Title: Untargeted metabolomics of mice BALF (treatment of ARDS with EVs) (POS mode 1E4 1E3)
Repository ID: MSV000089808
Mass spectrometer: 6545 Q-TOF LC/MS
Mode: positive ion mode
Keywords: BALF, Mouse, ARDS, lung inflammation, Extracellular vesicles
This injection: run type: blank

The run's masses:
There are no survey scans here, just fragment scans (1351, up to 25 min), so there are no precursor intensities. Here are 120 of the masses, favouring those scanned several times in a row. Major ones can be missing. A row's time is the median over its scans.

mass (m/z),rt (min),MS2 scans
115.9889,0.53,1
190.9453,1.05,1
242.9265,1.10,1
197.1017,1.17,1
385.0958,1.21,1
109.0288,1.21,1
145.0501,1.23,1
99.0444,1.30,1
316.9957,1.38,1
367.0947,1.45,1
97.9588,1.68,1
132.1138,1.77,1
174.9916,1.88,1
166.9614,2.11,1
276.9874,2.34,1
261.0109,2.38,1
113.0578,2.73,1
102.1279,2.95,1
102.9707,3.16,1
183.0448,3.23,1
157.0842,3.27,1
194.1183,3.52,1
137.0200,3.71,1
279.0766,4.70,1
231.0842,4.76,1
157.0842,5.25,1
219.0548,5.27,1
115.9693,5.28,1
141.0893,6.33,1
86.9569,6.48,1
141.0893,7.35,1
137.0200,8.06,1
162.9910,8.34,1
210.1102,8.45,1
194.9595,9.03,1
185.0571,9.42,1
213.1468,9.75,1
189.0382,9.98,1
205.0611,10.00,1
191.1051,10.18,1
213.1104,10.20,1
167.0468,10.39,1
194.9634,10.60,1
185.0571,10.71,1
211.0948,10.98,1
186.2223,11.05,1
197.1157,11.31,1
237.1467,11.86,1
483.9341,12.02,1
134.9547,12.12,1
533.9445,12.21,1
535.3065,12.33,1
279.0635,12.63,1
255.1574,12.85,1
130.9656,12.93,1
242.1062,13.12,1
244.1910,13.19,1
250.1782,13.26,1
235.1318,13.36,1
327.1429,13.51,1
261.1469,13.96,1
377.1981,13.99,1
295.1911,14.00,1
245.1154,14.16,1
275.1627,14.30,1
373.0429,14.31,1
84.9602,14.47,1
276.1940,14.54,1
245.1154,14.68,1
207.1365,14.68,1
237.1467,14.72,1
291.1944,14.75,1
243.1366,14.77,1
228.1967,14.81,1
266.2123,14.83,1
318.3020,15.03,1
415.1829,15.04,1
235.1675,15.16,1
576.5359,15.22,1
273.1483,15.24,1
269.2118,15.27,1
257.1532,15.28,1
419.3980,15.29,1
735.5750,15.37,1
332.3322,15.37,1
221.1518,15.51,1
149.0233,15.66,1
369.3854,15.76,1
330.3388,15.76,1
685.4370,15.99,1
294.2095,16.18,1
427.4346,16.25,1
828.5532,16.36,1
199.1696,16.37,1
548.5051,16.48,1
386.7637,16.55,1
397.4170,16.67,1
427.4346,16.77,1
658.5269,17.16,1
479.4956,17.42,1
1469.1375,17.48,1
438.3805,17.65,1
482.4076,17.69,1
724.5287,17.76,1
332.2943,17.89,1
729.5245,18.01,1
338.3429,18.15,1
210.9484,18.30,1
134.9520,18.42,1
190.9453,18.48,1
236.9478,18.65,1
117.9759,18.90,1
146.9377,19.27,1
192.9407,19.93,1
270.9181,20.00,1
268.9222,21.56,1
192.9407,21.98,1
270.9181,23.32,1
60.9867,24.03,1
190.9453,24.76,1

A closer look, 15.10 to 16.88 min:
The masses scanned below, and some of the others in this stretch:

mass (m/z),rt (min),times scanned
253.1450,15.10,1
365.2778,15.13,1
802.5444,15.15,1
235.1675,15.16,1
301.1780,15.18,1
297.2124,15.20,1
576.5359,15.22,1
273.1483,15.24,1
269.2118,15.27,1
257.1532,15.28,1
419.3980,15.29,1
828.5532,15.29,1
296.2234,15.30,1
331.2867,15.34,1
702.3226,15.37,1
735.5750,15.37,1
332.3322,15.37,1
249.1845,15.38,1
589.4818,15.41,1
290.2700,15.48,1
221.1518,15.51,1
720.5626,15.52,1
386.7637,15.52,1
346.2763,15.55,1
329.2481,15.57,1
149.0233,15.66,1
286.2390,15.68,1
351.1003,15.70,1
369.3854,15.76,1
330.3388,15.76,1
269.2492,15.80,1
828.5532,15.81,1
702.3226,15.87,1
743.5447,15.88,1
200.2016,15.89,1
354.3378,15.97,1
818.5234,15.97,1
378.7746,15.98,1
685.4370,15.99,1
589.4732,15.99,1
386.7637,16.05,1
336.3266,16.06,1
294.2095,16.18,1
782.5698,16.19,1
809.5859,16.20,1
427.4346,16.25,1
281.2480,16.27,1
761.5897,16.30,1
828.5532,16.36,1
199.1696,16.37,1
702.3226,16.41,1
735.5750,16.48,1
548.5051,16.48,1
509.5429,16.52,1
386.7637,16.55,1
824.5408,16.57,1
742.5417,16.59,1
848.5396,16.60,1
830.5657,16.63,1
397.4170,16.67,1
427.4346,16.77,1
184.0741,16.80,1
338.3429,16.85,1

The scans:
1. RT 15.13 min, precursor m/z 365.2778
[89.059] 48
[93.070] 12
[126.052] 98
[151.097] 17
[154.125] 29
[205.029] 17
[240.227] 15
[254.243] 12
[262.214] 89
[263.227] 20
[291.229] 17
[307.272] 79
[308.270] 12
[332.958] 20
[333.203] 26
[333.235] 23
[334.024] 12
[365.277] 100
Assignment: Lauramidopropyl betaine, CCCCCCCCCCCC(=O)NCCC[N+](C)(C)CC(=O)[O-] or a close isomer (C19H38N2O3, [M+Na]+). (p = 1.00).
Peak assignments: 365.277 = precursor; 291.229 = C17H32NaO2+ (C2H6N2O lost); 126.052 = C4H9NNaO2+; 93.070 = C7H9+

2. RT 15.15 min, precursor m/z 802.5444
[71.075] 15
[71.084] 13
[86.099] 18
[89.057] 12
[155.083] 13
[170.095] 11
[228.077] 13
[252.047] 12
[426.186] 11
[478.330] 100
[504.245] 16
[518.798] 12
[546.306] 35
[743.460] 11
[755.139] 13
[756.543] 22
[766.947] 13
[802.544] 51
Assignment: Best ion formula, uncertain: C44H78NNaO8P+. This ion alone may not settle the call. (p = 0.64).
Peak assignments: 802.544 = precursor; 743.460 = C41H69NaO8P+ (C3H9N lost); 504.245 = C25H40NNaO6P+; 71.084 = C5H11+

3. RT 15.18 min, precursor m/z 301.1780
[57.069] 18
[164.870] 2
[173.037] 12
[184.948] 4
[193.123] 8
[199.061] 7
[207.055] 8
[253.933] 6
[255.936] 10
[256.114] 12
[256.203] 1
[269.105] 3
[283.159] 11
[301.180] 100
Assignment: Best ion formula, uncertain: C17H26NaO3+. This ion alone may not settle the call.

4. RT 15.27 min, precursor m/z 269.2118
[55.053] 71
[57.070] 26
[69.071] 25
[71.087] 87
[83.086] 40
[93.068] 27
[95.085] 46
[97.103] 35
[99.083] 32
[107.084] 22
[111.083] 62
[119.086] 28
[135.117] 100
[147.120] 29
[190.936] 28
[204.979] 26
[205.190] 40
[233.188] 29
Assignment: The ion is C16H29O3+. (p = 0.91).
Peak assignments: 233.188 = C16H25O+ (2 H2O lost); 135.117 = C10H15+; 119.086 = C9H11+; 107.084 = C8H11+; 97.103 = C7H13+; 95.085 = C7H11+; 83.086 = C6H11+; 71.087 = C5H11+; 69.071 = C5H9+; 57.070 = C4H9+; 55.053 = C4H7+

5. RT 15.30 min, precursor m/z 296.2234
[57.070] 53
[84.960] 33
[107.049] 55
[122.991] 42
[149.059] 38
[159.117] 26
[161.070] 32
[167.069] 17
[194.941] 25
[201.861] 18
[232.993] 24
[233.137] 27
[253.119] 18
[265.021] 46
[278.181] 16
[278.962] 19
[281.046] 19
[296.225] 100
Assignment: Best ion formula, uncertain: C17H30NO3+. Much of the strong signal is not assigned to this ion.

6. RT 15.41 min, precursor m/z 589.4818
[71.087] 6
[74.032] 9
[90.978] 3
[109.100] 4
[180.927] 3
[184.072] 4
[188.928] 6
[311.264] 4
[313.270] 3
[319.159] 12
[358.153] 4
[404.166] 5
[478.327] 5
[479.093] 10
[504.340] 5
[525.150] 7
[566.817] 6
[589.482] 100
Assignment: Not annotated.

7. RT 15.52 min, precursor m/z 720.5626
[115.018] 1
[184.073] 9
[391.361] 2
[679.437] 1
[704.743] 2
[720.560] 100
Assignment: A weak lead: PC 31:0, C39H78NO8P, [M+H]+. This ion alone may not settle the call. (p = 0.53).
Peak assignments: 720.560 = precursor; 184.073 = C5H15NO4P+

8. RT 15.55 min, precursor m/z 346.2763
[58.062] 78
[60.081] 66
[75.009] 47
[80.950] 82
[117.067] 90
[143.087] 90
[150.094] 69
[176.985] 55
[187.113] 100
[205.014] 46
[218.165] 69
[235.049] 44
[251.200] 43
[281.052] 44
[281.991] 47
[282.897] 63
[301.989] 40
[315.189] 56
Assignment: Best ion formula, uncertain: C22H36NO2+. Much of the strong signal is not assigned to this ion.

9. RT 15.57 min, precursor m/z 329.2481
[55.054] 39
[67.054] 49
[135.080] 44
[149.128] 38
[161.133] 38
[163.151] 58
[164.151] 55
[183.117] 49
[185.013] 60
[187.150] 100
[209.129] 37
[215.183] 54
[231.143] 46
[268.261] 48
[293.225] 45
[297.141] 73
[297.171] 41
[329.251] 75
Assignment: Precursor loses 2 H2O to 293.225.

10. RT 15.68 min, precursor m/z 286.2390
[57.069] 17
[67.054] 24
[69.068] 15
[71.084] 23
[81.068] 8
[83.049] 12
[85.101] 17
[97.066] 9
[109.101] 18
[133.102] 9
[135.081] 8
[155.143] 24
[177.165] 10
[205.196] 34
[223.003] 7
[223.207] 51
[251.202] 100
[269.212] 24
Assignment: Best ion formula, uncertain: C16H32NO3+. (p = 0.89).
Peak assignments: 269.212 = C16H29O3+ (NH3 lost); 251.202 = C16H27O2+ (H2O + NH3 lost); 223.207 = C15H27O+ (CH5NO2 lost); 205.196 = C15H25+; 177.165 = C13H21+; 155.143 = C10H19O+; 135.081 = C9H11O+; 133.102 = C10H13+; 109.101 = C8H13+; 97.066 = C6H9O+; 85.101 = C6H13+; 83.049 = C5H7O+; 81.068 = C6H9+; 71.084 = C5H11+; 67.054 = C5H7+; 57.069 = C4H9+

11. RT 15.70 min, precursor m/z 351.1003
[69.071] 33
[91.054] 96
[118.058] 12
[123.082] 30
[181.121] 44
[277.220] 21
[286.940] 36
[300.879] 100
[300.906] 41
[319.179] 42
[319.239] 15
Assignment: No annotation.

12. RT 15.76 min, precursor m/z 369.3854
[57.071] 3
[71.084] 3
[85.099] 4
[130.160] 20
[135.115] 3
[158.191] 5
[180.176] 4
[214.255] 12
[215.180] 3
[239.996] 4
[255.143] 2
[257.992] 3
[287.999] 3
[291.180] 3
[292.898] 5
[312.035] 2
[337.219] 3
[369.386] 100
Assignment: Best ion formula, uncertain: C23H49N2O+.

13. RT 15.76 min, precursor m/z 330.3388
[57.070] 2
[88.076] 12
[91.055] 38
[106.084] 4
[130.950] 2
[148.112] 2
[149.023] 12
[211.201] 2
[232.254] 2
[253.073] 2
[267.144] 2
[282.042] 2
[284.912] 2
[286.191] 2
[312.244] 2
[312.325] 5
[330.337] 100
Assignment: Precursor loses H2O to 312.325.

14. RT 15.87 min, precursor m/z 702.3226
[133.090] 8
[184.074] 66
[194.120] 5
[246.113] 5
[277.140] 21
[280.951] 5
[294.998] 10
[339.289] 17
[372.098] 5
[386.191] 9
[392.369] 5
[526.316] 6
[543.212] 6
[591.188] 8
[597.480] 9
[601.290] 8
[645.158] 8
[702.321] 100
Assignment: Candidate ion formulas, none certain: C31H54NNaO13P+, score 0.24.

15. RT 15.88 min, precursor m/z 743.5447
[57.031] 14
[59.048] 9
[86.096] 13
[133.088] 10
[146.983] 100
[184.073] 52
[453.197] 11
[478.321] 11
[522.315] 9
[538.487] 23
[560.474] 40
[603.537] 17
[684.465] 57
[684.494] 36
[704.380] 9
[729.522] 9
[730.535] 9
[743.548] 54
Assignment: Precursor loses C3H9N to 684.465.

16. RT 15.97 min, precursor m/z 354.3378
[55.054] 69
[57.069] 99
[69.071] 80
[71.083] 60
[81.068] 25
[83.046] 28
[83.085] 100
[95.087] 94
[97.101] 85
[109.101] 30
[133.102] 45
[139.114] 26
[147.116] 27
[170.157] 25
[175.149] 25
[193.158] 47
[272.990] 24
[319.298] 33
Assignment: Best ion formula, uncertain: C22H44NO2+. (p = 0.86).
Peak assignments: 319.298 = C22H39O+ (H2O + NH3 lost); 193.158 = C13H21O+; 175.149 = C13H19+; 147.116 = C11H15+; 133.102 = C10H13+; 109.101 = C8H13+; 97.101 = C7H13+; 95.087 = C7H11+; 83.085 = C6H11+; 69.071 = C5H9+; 57.069 = C4H9+; 55.054 = C4H7+

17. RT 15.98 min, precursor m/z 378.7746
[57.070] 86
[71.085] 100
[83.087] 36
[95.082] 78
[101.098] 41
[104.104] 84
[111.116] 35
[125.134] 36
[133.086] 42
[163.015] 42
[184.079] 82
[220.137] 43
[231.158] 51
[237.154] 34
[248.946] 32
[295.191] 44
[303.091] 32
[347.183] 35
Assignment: Unassigned.

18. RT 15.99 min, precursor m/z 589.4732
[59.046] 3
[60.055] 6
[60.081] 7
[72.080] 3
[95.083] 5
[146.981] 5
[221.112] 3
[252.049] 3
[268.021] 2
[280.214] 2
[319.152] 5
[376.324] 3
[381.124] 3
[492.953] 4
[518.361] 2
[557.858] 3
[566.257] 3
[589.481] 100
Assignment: No confident match or formula.

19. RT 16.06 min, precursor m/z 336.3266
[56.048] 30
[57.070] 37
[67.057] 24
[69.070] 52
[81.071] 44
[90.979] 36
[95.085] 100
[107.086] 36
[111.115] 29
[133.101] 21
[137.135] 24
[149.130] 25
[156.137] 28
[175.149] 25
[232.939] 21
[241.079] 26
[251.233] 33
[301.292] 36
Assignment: Best ion formula, uncertain: C22H42NO+. (p = 0.84).
Peak assignments: 301.292 = C22H37+ (H2O + NH3 lost); 175.149 = C13H19+; 156.137 = C9H18NO+; 133.101 = C10H13+; 107.086 = C8H11+; 95.085 = C7H11+; 81.071 = C6H9+; 69.070 = C5H9+; 57.070 = C4H9+; 56.048 = C3H6N+

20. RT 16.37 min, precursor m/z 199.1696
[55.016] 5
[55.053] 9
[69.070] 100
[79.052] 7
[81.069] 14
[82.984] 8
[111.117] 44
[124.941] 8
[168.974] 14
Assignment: The ion is C12H23O2+. (p = 1.00).
Peak assignments: 111.117 = C8H15+ (C4H8O2 lost); 81.069 = C6H9+; 69.070 = C5H9+; 55.053 = C4H7+
Candidates for C12H24O3 [M+H-H2O]+, with the chance of each: CC(C)C(=O)OCC(C)(C)C(O)C(C)C 16%; not listed 84%

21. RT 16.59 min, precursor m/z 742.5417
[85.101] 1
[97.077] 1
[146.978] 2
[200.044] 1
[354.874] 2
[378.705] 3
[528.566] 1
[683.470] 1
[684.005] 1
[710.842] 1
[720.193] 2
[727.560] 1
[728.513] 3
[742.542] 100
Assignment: Precursor loses C3H9N to 683.470.

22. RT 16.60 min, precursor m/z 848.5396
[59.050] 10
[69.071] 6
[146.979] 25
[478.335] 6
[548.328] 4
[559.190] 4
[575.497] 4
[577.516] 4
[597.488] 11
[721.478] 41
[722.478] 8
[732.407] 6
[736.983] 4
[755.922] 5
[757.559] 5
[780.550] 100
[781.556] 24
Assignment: Unknown.

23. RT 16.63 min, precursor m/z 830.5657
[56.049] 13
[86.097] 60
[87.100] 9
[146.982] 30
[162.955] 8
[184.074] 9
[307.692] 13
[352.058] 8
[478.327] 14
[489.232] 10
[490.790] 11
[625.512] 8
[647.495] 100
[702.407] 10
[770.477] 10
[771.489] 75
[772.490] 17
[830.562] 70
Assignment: Best ion formula, uncertain: C46H82NNaO8P+. (p = 0.58).
Peak assignments: 830.562 = precursor; 771.489 = C43H73NaO8P+ (C3H9N lost); 702.407 = C37H62NNaO8P+; 146.982 = C2H5NaO4P+; 86.097 = C5H12N+; 56.049 = C3H6N+

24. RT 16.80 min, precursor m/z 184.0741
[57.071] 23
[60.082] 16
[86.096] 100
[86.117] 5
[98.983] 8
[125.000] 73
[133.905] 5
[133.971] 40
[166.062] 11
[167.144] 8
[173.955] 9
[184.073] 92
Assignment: The ion is C5H15NO4P+. (p = 0.98).
Peak assignments: 184.073 = precursor; 166.062 = C5H13NO3P+ (H2O lost); 125.000 = C2H6O4P+ (C3H9N lost); 98.983 = H4O4P+ (C5H11N lost); 86.096 = C5H12N+ (H3PO4 lost); 60.082 = C3H10N+; 57.071 = C4H9+

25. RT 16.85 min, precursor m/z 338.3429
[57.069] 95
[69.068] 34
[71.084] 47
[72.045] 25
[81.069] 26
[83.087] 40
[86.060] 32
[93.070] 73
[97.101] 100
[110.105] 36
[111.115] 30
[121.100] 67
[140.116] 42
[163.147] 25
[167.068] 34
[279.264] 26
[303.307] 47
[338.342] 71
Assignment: The ion is C22H44NO+. (p = 0.98).
Peak assignments: 338.342 = precursor; 303.307 = C22H39+ (H2O + NH3 lost); 163.147 = C12H19+; 121.100 = C9H13+; 97.101 = C7H13+; 93.070 = C7H9+; 86.060 = C4H8NO+; 83.087 = C6H11+; 81.069 = C6H9+; 72.045 = C3H6NO+; 71.084 = C5H11+; 57.069 = C4H9+

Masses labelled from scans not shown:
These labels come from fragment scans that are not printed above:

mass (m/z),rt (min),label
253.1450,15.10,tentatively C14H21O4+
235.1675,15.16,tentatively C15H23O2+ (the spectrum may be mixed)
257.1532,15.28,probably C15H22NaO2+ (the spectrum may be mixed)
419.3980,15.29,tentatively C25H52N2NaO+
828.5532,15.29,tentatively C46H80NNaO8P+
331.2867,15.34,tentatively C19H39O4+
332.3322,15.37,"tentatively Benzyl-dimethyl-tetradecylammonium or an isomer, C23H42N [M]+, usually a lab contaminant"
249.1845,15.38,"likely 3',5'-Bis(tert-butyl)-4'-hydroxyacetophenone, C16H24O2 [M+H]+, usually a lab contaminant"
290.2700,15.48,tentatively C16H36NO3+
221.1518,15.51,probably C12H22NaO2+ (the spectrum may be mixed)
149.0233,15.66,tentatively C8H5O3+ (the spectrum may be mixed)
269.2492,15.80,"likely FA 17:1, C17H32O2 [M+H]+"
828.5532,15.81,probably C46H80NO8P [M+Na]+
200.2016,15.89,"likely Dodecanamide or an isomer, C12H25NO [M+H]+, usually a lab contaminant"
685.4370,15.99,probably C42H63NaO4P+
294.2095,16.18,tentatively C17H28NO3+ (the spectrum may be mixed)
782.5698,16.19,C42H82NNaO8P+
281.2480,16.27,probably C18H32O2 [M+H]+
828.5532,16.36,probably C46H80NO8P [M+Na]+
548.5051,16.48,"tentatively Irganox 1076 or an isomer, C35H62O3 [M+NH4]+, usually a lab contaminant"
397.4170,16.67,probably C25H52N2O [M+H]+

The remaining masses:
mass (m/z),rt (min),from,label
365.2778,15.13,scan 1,"Lauramidopropyl betaine or an isomer, C19H38N2O3 [M+Na]+, usually a lab contaminant"
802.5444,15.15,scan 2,tentatively C44H78NNaO8P+
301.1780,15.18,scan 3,tentatively C17H26NaO3+
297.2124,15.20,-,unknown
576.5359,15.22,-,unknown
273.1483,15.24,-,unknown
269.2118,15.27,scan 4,C16H29O3+
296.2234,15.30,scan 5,tentatively C17H30NO3+ (the spectrum may be mixed)
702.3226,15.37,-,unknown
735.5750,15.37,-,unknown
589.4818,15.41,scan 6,unknown
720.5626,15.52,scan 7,"tentatively PC 31:0, C39H78NO8P [M+H]+"
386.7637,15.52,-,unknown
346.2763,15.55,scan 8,tentatively C22H36NO2+ (the spectrum may be mixed)
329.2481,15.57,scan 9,unknown
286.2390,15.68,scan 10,tentatively C16H32NO3+
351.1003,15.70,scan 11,unknown
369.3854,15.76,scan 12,tentatively C23H49N2O+
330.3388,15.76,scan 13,unknown
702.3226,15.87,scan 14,unknown
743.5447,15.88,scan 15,unknown
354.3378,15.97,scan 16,tentatively C22H44NO2+
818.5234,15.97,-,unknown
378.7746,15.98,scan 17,unknown
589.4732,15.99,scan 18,unknown
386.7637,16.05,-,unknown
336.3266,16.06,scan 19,tentatively C22H42NO+
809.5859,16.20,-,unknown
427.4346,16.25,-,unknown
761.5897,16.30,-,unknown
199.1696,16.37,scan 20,C12H23O2+
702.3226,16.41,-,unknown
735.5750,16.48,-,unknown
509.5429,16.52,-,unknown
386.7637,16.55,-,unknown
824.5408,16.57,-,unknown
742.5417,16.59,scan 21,unknown
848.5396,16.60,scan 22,unknown
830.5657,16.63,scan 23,tentatively C46H82NNaO8P+
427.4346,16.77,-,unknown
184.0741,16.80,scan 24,C5H15NO4P+
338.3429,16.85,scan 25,C22H44NO+